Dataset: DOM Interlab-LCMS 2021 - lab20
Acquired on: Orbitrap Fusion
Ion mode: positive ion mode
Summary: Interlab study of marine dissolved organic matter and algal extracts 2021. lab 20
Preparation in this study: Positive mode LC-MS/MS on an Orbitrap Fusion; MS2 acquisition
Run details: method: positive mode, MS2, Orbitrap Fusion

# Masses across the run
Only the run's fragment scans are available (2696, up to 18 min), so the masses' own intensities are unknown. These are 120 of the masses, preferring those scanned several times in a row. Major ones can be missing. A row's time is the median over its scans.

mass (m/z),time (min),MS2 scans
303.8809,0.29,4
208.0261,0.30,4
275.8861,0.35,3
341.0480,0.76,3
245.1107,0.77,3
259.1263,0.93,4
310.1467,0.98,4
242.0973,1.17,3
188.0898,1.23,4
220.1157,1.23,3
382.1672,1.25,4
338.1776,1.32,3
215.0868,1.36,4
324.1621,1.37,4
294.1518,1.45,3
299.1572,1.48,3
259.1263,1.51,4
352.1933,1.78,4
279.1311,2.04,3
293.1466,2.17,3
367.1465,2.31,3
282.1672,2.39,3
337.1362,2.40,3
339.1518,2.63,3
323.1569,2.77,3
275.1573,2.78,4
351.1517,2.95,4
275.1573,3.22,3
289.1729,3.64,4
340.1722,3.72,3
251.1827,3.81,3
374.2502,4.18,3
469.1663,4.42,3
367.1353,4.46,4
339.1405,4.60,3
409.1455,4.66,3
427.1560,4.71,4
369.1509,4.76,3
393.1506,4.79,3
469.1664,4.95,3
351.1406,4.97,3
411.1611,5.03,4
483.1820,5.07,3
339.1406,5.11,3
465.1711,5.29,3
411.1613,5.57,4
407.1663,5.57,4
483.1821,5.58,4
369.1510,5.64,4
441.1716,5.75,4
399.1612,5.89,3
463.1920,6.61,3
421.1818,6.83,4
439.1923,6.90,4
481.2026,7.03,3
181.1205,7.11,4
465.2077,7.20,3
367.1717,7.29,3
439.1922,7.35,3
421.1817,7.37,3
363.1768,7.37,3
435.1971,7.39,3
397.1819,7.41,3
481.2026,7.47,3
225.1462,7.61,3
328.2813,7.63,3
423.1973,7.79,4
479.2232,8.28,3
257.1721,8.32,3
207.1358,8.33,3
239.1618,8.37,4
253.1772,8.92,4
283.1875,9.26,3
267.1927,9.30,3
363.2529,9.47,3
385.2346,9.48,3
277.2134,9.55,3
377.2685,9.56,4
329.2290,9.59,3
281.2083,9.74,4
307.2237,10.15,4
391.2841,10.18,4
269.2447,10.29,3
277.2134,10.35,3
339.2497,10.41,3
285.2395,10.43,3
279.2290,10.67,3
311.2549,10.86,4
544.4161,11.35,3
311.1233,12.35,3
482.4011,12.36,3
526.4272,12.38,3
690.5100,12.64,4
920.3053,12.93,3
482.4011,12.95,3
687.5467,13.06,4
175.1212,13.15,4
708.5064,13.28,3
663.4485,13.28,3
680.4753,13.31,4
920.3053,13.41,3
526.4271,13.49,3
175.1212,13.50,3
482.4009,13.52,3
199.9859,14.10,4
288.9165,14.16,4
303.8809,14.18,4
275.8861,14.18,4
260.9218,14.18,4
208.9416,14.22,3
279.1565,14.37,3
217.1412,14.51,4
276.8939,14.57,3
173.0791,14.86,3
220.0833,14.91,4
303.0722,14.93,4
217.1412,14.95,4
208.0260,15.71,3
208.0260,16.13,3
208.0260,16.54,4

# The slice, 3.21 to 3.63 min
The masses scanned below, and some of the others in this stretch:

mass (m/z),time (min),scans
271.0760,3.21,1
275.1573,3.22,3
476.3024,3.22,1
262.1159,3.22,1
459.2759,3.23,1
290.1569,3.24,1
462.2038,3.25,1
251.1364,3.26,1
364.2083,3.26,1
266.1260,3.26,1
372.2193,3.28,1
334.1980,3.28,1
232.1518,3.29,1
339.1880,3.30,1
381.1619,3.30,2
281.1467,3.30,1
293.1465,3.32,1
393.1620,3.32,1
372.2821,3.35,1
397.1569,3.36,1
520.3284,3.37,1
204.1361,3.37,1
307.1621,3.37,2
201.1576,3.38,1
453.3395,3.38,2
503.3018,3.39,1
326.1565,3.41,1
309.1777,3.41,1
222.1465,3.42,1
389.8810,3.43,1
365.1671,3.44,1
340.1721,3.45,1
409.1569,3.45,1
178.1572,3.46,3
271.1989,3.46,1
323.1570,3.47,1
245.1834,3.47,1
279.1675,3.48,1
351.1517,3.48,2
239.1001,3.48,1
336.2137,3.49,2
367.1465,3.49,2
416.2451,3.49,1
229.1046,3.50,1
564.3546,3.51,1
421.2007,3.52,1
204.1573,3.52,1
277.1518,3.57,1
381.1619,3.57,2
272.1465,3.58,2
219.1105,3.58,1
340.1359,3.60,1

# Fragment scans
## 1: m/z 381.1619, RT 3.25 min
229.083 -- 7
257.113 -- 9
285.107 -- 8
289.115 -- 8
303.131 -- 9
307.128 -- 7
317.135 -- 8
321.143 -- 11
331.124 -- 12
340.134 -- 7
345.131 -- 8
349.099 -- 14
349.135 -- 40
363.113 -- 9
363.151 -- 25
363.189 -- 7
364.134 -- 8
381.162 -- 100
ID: C18H25N2O7+; most likely C18H24N2O7 as [M+H]+. No structure assigned. A better scan would help confirm this.
Peaks:
  m/z 229.083 C14H13O3+
  m/z 289.115 C15H17N2O4+
  m/z 303.131 C16H19N2O4+
  m/z 331.124 C17H19N2O5+
  m/z 340.134 C16H22NO7+
  m/z 349.135 C17H21N2O6+
  m/z 363.151 C18H23N2O6+
  m/z 364.134 C18H22NO7+
  m/z 381.162 C18H25N2O7+ precursor

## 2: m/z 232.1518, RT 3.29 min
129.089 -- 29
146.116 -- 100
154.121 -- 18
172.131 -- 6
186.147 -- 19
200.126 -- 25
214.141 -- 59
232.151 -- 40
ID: The ion is C11H22NO4+.
Peaks:
  m/z 129.089 C7H13O2+
  m/z 146.116 C7H16NO2+
  m/z 154.121 C9H16NO+
  m/z 172.131 C9H18NO2+
  m/z 186.147 C10H20NO2+
  m/z 200.126 C10H18NO3+
  m/z 214.141 C11H20NO3+
  m/z 232.151 C11H22NO4+ precursor

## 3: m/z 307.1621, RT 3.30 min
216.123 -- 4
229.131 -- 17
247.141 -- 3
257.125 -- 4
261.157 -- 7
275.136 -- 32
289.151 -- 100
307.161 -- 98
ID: C16H23N2O4+; most likely C16H22N2O4 as [M+H]+. No structure assigned.
Peaks:
  m/z 229.131 C14H17N2O+
  m/z 261.157 C15H21N2O2+
  m/z 275.136 C15H19N2O3+
  m/z 289.151 C16H21N2O3+
  m/z 307.161 C16H23N2O4+ precursor

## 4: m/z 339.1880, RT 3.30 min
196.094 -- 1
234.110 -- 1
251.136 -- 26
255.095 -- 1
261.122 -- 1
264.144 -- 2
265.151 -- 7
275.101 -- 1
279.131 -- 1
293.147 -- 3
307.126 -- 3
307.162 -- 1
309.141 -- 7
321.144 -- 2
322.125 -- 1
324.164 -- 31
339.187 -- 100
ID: Best ion formula, uncertain: C17H27N2O5+.
Peaks:
  m/z 234.110 C13H16NO3+
  m/z 251.136 C13H19N2O3+
  m/z 265.151 C14H21N2O3+
  m/z 279.131 C14H19N2O4+
  m/z 309.141 C15H21N2O5+
  m/z 324.164 C16H24N2O5+•
  m/z 339.187 C17H27N2O5+ precursor

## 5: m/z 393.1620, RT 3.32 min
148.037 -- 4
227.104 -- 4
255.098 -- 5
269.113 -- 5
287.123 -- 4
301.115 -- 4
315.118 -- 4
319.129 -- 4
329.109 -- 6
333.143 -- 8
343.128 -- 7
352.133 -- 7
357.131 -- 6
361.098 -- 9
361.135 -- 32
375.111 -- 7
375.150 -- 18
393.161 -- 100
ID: Best ion formula, uncertain: C19H25N2O7+.
Peaks:
  m/z 148.037 C8H6NO2+
  m/z 227.104 C15H15O2+
  m/z 255.098 C16H15O3+
  m/z 301.115 C16H17N2O4+
  m/z 315.118 C18H19O5+
  m/z 329.109 C17H17N2O5+
  m/z 361.135 C18H21N2O6+
  m/z 375.150 C19H23N2O6+
  m/z 393.161 C19H25N2O7+ precursor

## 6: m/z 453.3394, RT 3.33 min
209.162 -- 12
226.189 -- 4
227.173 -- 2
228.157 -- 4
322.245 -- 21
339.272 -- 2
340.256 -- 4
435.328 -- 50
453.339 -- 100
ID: Tentatively O=C1CCCCCNC(=O)CCCCCNC(=O)CCCCCNC(=O)CCCCCN1 (C24H44N4O4, [M+H]+).
Peaks:
  m/z 209.162 C12H21N2O+
  m/z 226.189 C12H24N3O+
  m/z 227.173 C12H23N2O2+
  m/z 228.157 C12H22NO3+
  m/z 322.245 C18H32N3O2+
  m/z 339.272 C18H35N4O2+
  m/z 340.256 C18H34N3O3+
  m/z 435.328 C24H43N4O3+
  m/z 453.339 C24H45N4O4+ precursor
Ranked candidates for C24H44N4O4 [M+H]+:
  O=C1CCCCCNC(=O)CCCCCNC(=O)CCCCCNC(=O)CCCCCN1 64%
  not listed 36%

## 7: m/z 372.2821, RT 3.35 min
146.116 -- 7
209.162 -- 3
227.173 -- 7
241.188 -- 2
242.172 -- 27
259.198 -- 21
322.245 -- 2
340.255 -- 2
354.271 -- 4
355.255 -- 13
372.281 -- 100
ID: C19H38N3O4+; most likely C19H37N3O4 as [M+H]+. No structure assigned.
Peaks:
  m/z 146.116 C7H16NO2+
  m/z 209.162 C12H21N2O+
  m/z 227.173 C12H23N2O2+
  m/z 241.188 C13H25N2O2+
  m/z 242.172 C13H24NO3+
  m/z 259.198 C13H27N2O3+
  m/z 322.245 C18H32N3O2+
  m/z 340.255 C18H34N3O3+
  m/z 354.271 C19H36N3O3+
  m/z 355.255 C19H35N2O4+
  m/z 372.281 C19H38N3O4+ precursor
Ranked candidates for C19H37N3O4 [M+H]+:
  COC(=O)CCCCCNC(=O)CCCCCNC(=O)CCCCCN (in silico) 21%
  not listed 79%

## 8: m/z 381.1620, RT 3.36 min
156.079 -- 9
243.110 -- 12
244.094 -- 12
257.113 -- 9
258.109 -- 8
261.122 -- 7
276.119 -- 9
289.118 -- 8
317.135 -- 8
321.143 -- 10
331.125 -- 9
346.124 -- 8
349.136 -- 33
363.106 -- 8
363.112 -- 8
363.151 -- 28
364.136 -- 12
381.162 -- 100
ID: C18H25N2O7+; most likely C18H24N2O7 as [M+H]+. No structure assigned. A better scan would help confirm this.
Peaks:
  m/z 156.079 C11H10N+
  m/z 243.110 C14H15N2O2+
  m/z 244.094 C14H14NO3+
  m/z 257.113 C16H17O3+
  m/z 258.109 C15H16NO3+
  m/z 276.119 C15H18NO4+
  m/z 331.125 C17H19N2O5+
  m/z 346.124 C18H20NO6+
  m/z 349.136 C17H21N2O6+
  m/z 363.151 C18H23N2O6+
  m/z 381.162 C18H25N2O7+ precursor

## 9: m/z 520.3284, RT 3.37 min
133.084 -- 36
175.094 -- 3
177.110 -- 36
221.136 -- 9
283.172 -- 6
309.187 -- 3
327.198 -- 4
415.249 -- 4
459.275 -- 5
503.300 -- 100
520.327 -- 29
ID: [M+NH4]+ of C22H46O12, probably undecaethylene glycol, OCCOCCOCCOCCOCCOCCOCCOCCOCCOCCOCCO. Class: Organooxygen compounds.
Peaks:
  m/z 133.084 C6H13O3+ (*CCOCCOCCO)
  m/z 177.110 C8H17O4+ (*CCOCCOCCOCCO)
  m/z 221.136 C10H21O5+ (*CCOCCOCCOCCOCCO)
  m/z 283.172 C12H27O7+ (*OCCOCCOCCOCCOCCOCCO)
  m/z 459.275 C20H43O11+ (*OCCOCCOCCOCCOCCOCCOCCOCCOCCOCCO)
  m/z 503.300 C22H47O12+
  m/z 520.327 C22H50NO12+ precursor
Ranked candidates for C22H46O12 [M+NH4]+:
  undecaethylene glycol, OCCOCCOCCOCCOCCOCCOCCOCCOCCOCCOCCO 83%
  not listed 17%

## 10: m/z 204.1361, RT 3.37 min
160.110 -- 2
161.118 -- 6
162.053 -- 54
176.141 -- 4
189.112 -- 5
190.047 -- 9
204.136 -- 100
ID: The ion is C13H18NO+. Another ion of the same compound would help confirm this.

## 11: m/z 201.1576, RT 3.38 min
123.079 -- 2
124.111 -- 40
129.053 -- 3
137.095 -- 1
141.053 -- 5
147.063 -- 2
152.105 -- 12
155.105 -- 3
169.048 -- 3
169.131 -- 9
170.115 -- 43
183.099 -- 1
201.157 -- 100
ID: The ion is C10H21N2O2+.
Peaks:
  m/z 123.079 C8H11O+
  m/z 124.111 C8H14N+
  m/z 152.105 C9H14NO+
  m/z 155.105 C9H15O2+
  m/z 169.131 C9H17N2O+
  m/z 170.115 C9H16NO2+
  m/z 201.157 C10H21N2O2+ precursor

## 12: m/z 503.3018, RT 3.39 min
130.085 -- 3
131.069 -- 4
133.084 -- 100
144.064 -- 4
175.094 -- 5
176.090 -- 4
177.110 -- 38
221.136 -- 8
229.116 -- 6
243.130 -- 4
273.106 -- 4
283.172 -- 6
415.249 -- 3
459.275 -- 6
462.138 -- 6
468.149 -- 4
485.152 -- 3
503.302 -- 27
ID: Comes out with scan 9, and the two masses fit one molecule, C22H46O12, as [M+NH4]+ there and [M+H]+ here. [M+H]+ of C22H46O12, probably undecaethylene glycol, OCCOCCOCCOCCOCCOCCOCCOCCOCCOCCOCCO. Class: Organooxygen compounds.
Peaks:
  m/z 133.084 C6H13O3+ (*CCOCCOCCO)
  m/z 175.094 C8H15O4+
  m/z 177.110 C8H17O4+ (*CCOCCOCCOCCO)
  m/z 221.136 C10H21O5+ (*CCOCCOCCOCCOCCO)
  m/z 283.172 C12H27O7+ (*OCCOCCOCCOCCOCCOCCO)
  m/z 459.275 C20H43O11+
  m/z 503.302 C22H47O12+ precursor
Ranked candidates for C22H46O12 [M+H]+:
  undecaethylene glycol, OCCOCCOCCOCCOCCOCCOCCOCCOCCOCCOCCO 85%
  not listed 15%

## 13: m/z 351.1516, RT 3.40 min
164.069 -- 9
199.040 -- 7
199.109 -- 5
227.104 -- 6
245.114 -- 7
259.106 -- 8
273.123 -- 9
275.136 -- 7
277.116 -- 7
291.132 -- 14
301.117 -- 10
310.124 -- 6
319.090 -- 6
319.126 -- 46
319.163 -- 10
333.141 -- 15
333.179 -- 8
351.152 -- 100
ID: The ion is C17H23N2O6+.
Peaks:
  m/z 164.069 C9H10NO2+
  m/z 199.109 C14H15O+
  m/z 227.104 C15H15O2+
  m/z 245.114 C15H17O3+
  m/z 259.106 C14H15N2O3+
  m/z 275.136 C15H19N2O3+
  m/z 310.124 C15H20NO6+
  m/z 319.126 C16H19N2O5+
  m/z 333.141 C17H21N2O5+
  m/z 351.152 C17H23N2O6+ precursor

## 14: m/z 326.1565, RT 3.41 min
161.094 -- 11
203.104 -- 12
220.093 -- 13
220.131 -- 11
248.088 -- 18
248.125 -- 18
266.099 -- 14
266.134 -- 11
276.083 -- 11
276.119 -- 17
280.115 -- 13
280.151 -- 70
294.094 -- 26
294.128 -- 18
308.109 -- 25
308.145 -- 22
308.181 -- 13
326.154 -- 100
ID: Mass differences fit H2O to 308.145, CH2O2 to 280.151, C2H6O to 280.115. Formula: undetermined. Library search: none.

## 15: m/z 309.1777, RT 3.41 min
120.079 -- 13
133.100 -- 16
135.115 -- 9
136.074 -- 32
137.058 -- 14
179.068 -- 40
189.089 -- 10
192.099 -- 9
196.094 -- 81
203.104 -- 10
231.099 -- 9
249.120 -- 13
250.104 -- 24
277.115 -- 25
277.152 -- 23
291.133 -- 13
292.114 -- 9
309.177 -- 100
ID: C16H25N2O4+; most likely C16H24N2O4 as [M+H]+. No structure assigned. Class: Carboxylic acids and derivatives.
Peaks:
  m/z 120.079 C8H10N+
  m/z 133.100 C10H13+
  m/z 135.115 C10H15+
  m/z 136.074 C8H10NO+
  m/z 137.058 C8H9O2+
  m/z 179.068 C10H11O3+
  m/z 189.089 C12H13O2+
  m/z 192.099 C11H14NO2+
  m/z 196.094 C10H14NO3+
  m/z 203.104 C13H15O2+
  m/z 231.099 C14H15O3+
  m/z 249.120 C13H17N2O3+
  m/z 250.104 C13H16NO4+
  m/z 277.152 C15H21N2O3+
  m/z 309.177 C16H25N2O4+ precursor

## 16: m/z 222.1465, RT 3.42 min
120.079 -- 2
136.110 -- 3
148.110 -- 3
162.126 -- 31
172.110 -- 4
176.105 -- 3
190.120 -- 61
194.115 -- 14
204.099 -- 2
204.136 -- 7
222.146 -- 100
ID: The ion is C13H20NO2+.
Peaks:
  m/z 120.079 C8H10N+
  m/z 136.110 C9H14N+
  m/z 148.110 C10H14N+
  m/z 162.126 C11H16N+
  m/z 172.110 C12H14N+
  m/z 176.105 C11H14NO+
  m/z 190.120 C12H16NO+
  m/z 194.115 C11H16NO2+
  m/z 204.136 C13H18NO+
  m/z 222.146 C13H20NO2+ precursor

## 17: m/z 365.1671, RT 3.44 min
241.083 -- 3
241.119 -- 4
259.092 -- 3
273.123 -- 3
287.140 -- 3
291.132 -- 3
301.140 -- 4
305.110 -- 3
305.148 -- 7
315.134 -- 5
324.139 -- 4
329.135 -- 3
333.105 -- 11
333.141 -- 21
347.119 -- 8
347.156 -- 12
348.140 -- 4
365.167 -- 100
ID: The ion is C18H25N2O6+.
Peaks:
  m/z 241.083 C15H13O3+
  m/z 241.119 C16H17O2+
  m/z 305.110 C15H17N2O5+
  m/z 324.139 C16H22NO6+
  m/z 333.141 C17H21N2O5+
  m/z 347.156 C18H23N2O5+
  m/z 348.140 C18H22NO6+
  m/z 365.167 C18H25N2O6+ precursor

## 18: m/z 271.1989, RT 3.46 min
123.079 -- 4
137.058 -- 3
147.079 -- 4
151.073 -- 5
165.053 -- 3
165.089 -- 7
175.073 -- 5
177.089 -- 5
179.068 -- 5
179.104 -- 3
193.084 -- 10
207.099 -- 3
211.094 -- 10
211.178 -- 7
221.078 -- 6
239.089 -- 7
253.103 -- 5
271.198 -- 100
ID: Best ion formula, uncertain: C14H27N2O3+. The call may need more than this one scan.

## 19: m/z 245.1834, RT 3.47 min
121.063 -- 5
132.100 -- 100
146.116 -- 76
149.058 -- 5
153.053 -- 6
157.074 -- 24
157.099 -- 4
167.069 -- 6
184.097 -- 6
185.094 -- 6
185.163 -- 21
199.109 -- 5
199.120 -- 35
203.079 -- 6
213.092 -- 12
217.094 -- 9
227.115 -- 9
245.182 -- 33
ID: C12H25N2O3+; most likely C12H24N2O3 as [M+H]+. No structure assigned. Class: Carboxylic acids and derivatives.
Peaks:
  m/z 121.063 C8H9O+
  m/z 132.100 C6H14NO2+
  m/z 146.116 C7H16NO2+
  m/z 185.163 C10H21N2O+
  m/z 245.182 C12H25N2O3+ precursor

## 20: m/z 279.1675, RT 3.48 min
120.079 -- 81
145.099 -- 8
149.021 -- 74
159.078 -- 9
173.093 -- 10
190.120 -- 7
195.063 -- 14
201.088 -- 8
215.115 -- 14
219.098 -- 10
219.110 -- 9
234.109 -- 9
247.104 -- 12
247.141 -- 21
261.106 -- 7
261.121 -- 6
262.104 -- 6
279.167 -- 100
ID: C15H23N2O3+; most likely C15H22N2O3 as [M+H]+. No structure assigned.
Peaks:
  m/z 120.079 C8H10N+
  m/z 145.099 C11H13+
  m/z 149.021 C8H5O3+
  m/z 159.078 C11H11O+
  m/z 173.093 C12H13O+
  m/z 190.120 C12H16NO+
  m/z 201.088 C13H13O2+
  m/z 215.115 C13H15N2O+
  m/z 219.098 C13H15O3+
  m/z 219.110 C12H15N2O2+
  m/z 234.109 C13H16NO3+
  m/z 247.141 C14H19N2O2+
  m/z 279.167 C15H23N2O3+ precursor

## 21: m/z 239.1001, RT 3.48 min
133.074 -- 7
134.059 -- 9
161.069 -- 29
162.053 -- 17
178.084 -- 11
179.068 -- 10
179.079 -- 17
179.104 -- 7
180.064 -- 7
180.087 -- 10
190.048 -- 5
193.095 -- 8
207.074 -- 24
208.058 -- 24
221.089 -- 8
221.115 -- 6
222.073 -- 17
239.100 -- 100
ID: The ion is C11H15N2O4+.
Peaks:
  m/z 133.074 C8H9N2+
  m/z 134.059 C8H8NO+
  m/z 161.069 C9H9N2O+
  m/z 162.053 C9H8NO2+
  m/z 178.084 C10H12NO2+
  m/z 179.068 C10H11O3+
  m/z 179.079 C9H11N2O2+
  m/z 180.064 C9H10NO3+
  m/z 180.087 C9H12N2O2+•
  m/z 190.048 C10H8NO3+
  m/z 193.095 C10H13N2O2+
  m/z 207.074 C10H11N2O3+
  m/z 208.058 C10H10NO4+
  m/z 221.089 C11H13N2O3+
  m/z 222.073 C11H12NO4+
  m/z 239.100 C11H15N2O4+ precursor

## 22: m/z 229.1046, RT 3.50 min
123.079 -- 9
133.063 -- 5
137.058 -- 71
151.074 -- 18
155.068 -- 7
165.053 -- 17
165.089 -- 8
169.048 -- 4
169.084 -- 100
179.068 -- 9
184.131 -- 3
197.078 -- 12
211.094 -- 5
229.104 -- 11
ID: C11H17O5+; most likely C11H16O5 as [M+H]+. No structure assigned.
Peaks:
  m/z 123.079 C8H11O+
  m/z 133.063 C9H9O+
  m/z 137.058 C8H9O2+
  m/z 151.074 C9H11O2+
  m/z 155.068 C8H11O3+
  m/z 165.053 C9H9O3+
  m/z 165.089 C10H13O2+
  m/z 169.048 C8H9O4+
  m/z 169.084 C9H13O3+
  m/z 179.068 C10H11O3+
  m/z 197.078 C10H13O4+
  m/z 211.094 C11H15O4+
  m/z 229.104 C11H17O5+ precursor

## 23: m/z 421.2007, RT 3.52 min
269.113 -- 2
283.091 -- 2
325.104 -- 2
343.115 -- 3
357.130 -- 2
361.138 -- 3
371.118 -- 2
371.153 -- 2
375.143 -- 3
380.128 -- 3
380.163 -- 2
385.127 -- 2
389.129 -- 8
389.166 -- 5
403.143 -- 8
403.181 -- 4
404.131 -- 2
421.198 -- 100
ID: Best ion formula, uncertain: C17H34NaO10+. Another ion of the same compound would help confirm this.

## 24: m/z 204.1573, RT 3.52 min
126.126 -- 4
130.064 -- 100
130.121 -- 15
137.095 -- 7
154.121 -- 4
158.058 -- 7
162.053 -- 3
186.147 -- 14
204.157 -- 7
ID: Best ion formula, uncertain: C10H22NO3+.

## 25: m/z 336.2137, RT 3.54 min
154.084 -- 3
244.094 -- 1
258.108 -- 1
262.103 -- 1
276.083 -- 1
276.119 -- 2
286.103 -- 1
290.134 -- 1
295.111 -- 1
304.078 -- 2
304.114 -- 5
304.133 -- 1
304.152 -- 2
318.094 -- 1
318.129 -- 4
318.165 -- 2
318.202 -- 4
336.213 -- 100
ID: Best ion formula, uncertain: C19H30NO4+. A better scan would help confirm this.

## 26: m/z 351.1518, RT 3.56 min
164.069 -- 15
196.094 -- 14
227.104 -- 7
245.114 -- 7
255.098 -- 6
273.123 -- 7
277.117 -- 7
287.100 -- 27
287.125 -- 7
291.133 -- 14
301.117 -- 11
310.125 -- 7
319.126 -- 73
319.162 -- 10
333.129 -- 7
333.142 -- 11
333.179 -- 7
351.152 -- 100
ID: The ion is C17H23N2O6+.
Peaks:
  m/z 164.069 C9H10NO2+
  m/z 196.094 C10H14NO3+
  m/z 227.104 C15H15O2+
  m/z 245.114 C15H17O3+
  m/z 255.098 C16H15O3+
  m/z 287.100 C15H15N2O4+
  m/z 310.125 C15H20NO6+
  m/z 319.126 C16H19N2O5+
  m/z 351.152 C17H23N2O6+ precursor

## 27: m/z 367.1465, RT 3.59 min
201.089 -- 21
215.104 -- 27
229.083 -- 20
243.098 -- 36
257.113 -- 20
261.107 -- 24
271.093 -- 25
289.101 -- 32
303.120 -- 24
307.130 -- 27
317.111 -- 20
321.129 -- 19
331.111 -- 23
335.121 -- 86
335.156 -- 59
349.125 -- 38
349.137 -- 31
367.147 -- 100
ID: Mass differences fit CH4O to 335.121, C6H6 to 289.101. Formula: undetermined. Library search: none.

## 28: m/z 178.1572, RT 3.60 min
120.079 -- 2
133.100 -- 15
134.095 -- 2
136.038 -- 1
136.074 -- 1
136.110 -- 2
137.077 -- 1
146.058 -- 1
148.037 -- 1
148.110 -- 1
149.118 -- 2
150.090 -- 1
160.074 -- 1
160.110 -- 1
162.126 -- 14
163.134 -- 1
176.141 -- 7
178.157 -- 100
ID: C12H20N+; most likely C12H19N as [M+H]+. No structure assigned. Class: Benzene and substituted derivatives.
Peaks:
  m/z 120.079 C8H10N+
  m/z 133.100 C10H13+
  m/z 134.095 C9H12N+
  m/z 136.110 C9H14N+
  m/z 148.110 C10H14N+
  m/z 149.118 C10H15N+•
  m/z 162.126 C11H16N+
  m/z 178.157 C12H20N+ precursor
Ranked candidates for C12H19N [M+H]+:
  2,6-Diisopropylaniline, CC(C)c1cccc(C(C)C)c1N 31%
  not listed 69%

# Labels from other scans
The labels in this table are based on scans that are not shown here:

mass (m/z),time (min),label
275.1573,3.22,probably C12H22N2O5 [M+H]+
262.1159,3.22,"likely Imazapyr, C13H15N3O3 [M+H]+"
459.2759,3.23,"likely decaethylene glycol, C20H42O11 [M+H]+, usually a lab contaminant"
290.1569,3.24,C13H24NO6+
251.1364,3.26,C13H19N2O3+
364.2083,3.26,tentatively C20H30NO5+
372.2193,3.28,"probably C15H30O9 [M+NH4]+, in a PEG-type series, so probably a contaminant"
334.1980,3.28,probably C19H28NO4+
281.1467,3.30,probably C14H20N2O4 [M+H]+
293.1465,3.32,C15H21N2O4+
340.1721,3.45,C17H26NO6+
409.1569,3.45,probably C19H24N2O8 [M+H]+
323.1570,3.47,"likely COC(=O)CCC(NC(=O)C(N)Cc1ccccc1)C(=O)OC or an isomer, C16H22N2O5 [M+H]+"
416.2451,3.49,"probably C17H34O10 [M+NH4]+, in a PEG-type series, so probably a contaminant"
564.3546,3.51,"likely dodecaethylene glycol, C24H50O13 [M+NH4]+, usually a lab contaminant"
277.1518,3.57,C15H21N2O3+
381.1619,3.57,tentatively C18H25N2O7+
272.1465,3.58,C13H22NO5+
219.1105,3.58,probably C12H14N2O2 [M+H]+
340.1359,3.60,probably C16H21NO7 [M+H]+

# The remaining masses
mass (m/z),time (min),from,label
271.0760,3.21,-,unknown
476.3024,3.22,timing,"probably [M+NH4]+ of the molecule that gives 459.2759 (likely decaethylene glycol), usually a lab contaminant"
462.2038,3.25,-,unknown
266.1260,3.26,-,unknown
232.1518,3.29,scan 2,C11H22NO4+
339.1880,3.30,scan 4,tentatively C17H27N2O5+
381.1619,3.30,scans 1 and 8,probably C18H24N2O7 [M+H]+
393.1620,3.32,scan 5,tentatively C19H25N2O7+
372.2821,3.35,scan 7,probably C19H37N3O4 [M+H]+
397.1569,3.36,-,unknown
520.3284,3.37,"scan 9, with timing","probably [M+NH4]+ of the molecule that gives 503.3018 (likely undecaethylene glycol), usually a lab contaminant"
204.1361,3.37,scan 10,probably C13H18NO+
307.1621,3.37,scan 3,probably C16H22N2O4 [M+H]+
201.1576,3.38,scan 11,C10H21N2O2+
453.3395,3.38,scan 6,"tentatively O=C1CCCCCNC(=O)CCCCCNC(=O)CCCCCNC(=O)CCCCCN1, C24H44N4O4 [M+H]+, usually a lab contaminant"
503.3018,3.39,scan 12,"likely undecaethylene glycol, C22H46O12 [M+H]+, usually a lab contaminant"
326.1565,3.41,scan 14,unknown
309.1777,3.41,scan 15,probably C16H24N2O4 [M+H]+
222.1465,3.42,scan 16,C13H20NO2+
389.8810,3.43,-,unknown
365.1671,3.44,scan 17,C18H25N2O6+
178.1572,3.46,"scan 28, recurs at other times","probably C12H19N [M+H]+ (perhaps background, or a peak's tail)"
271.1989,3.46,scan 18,tentatively C14H27N2O3+
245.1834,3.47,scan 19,probably C12H24N2O3 [M+H]+
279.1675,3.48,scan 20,probably C15H22N2O3 [M+H]+
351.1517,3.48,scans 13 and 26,C17H23N2O6+
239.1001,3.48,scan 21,C11H15N2O4+
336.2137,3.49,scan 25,tentatively C19H30NO4+
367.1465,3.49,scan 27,unknown
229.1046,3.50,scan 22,probably C11H16O5 [M+H]+
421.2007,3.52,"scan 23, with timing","probably [M+Na]+ of the molecule that gives 416.2451 (C17H34O10), in a PEG-type series, so probably a contaminant"
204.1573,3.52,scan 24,tentatively C10H22NO3+

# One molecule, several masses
- At 3.23 min, 2 masses probably come from one molecule, likely decaethylene glycol (C20H42O11), usually a lab contaminant: 459.2759 [M+H]+ and 476.3024 [M+NH4]+.
- At 3.39 min, 2 masses probably come from one molecule, likely undecaethylene glycol (C22H46O12), usually a lab contaminant: 503.3018 [M+H]+ and 520.3284 [M+NH4]+.
- At 3.49 min, 2 masses probably come from one molecule, C17H34O10, in a PEG-type series, so probably a contaminant: 416.2451 [M+NH4]+ and 421.2007 [M+Na]+.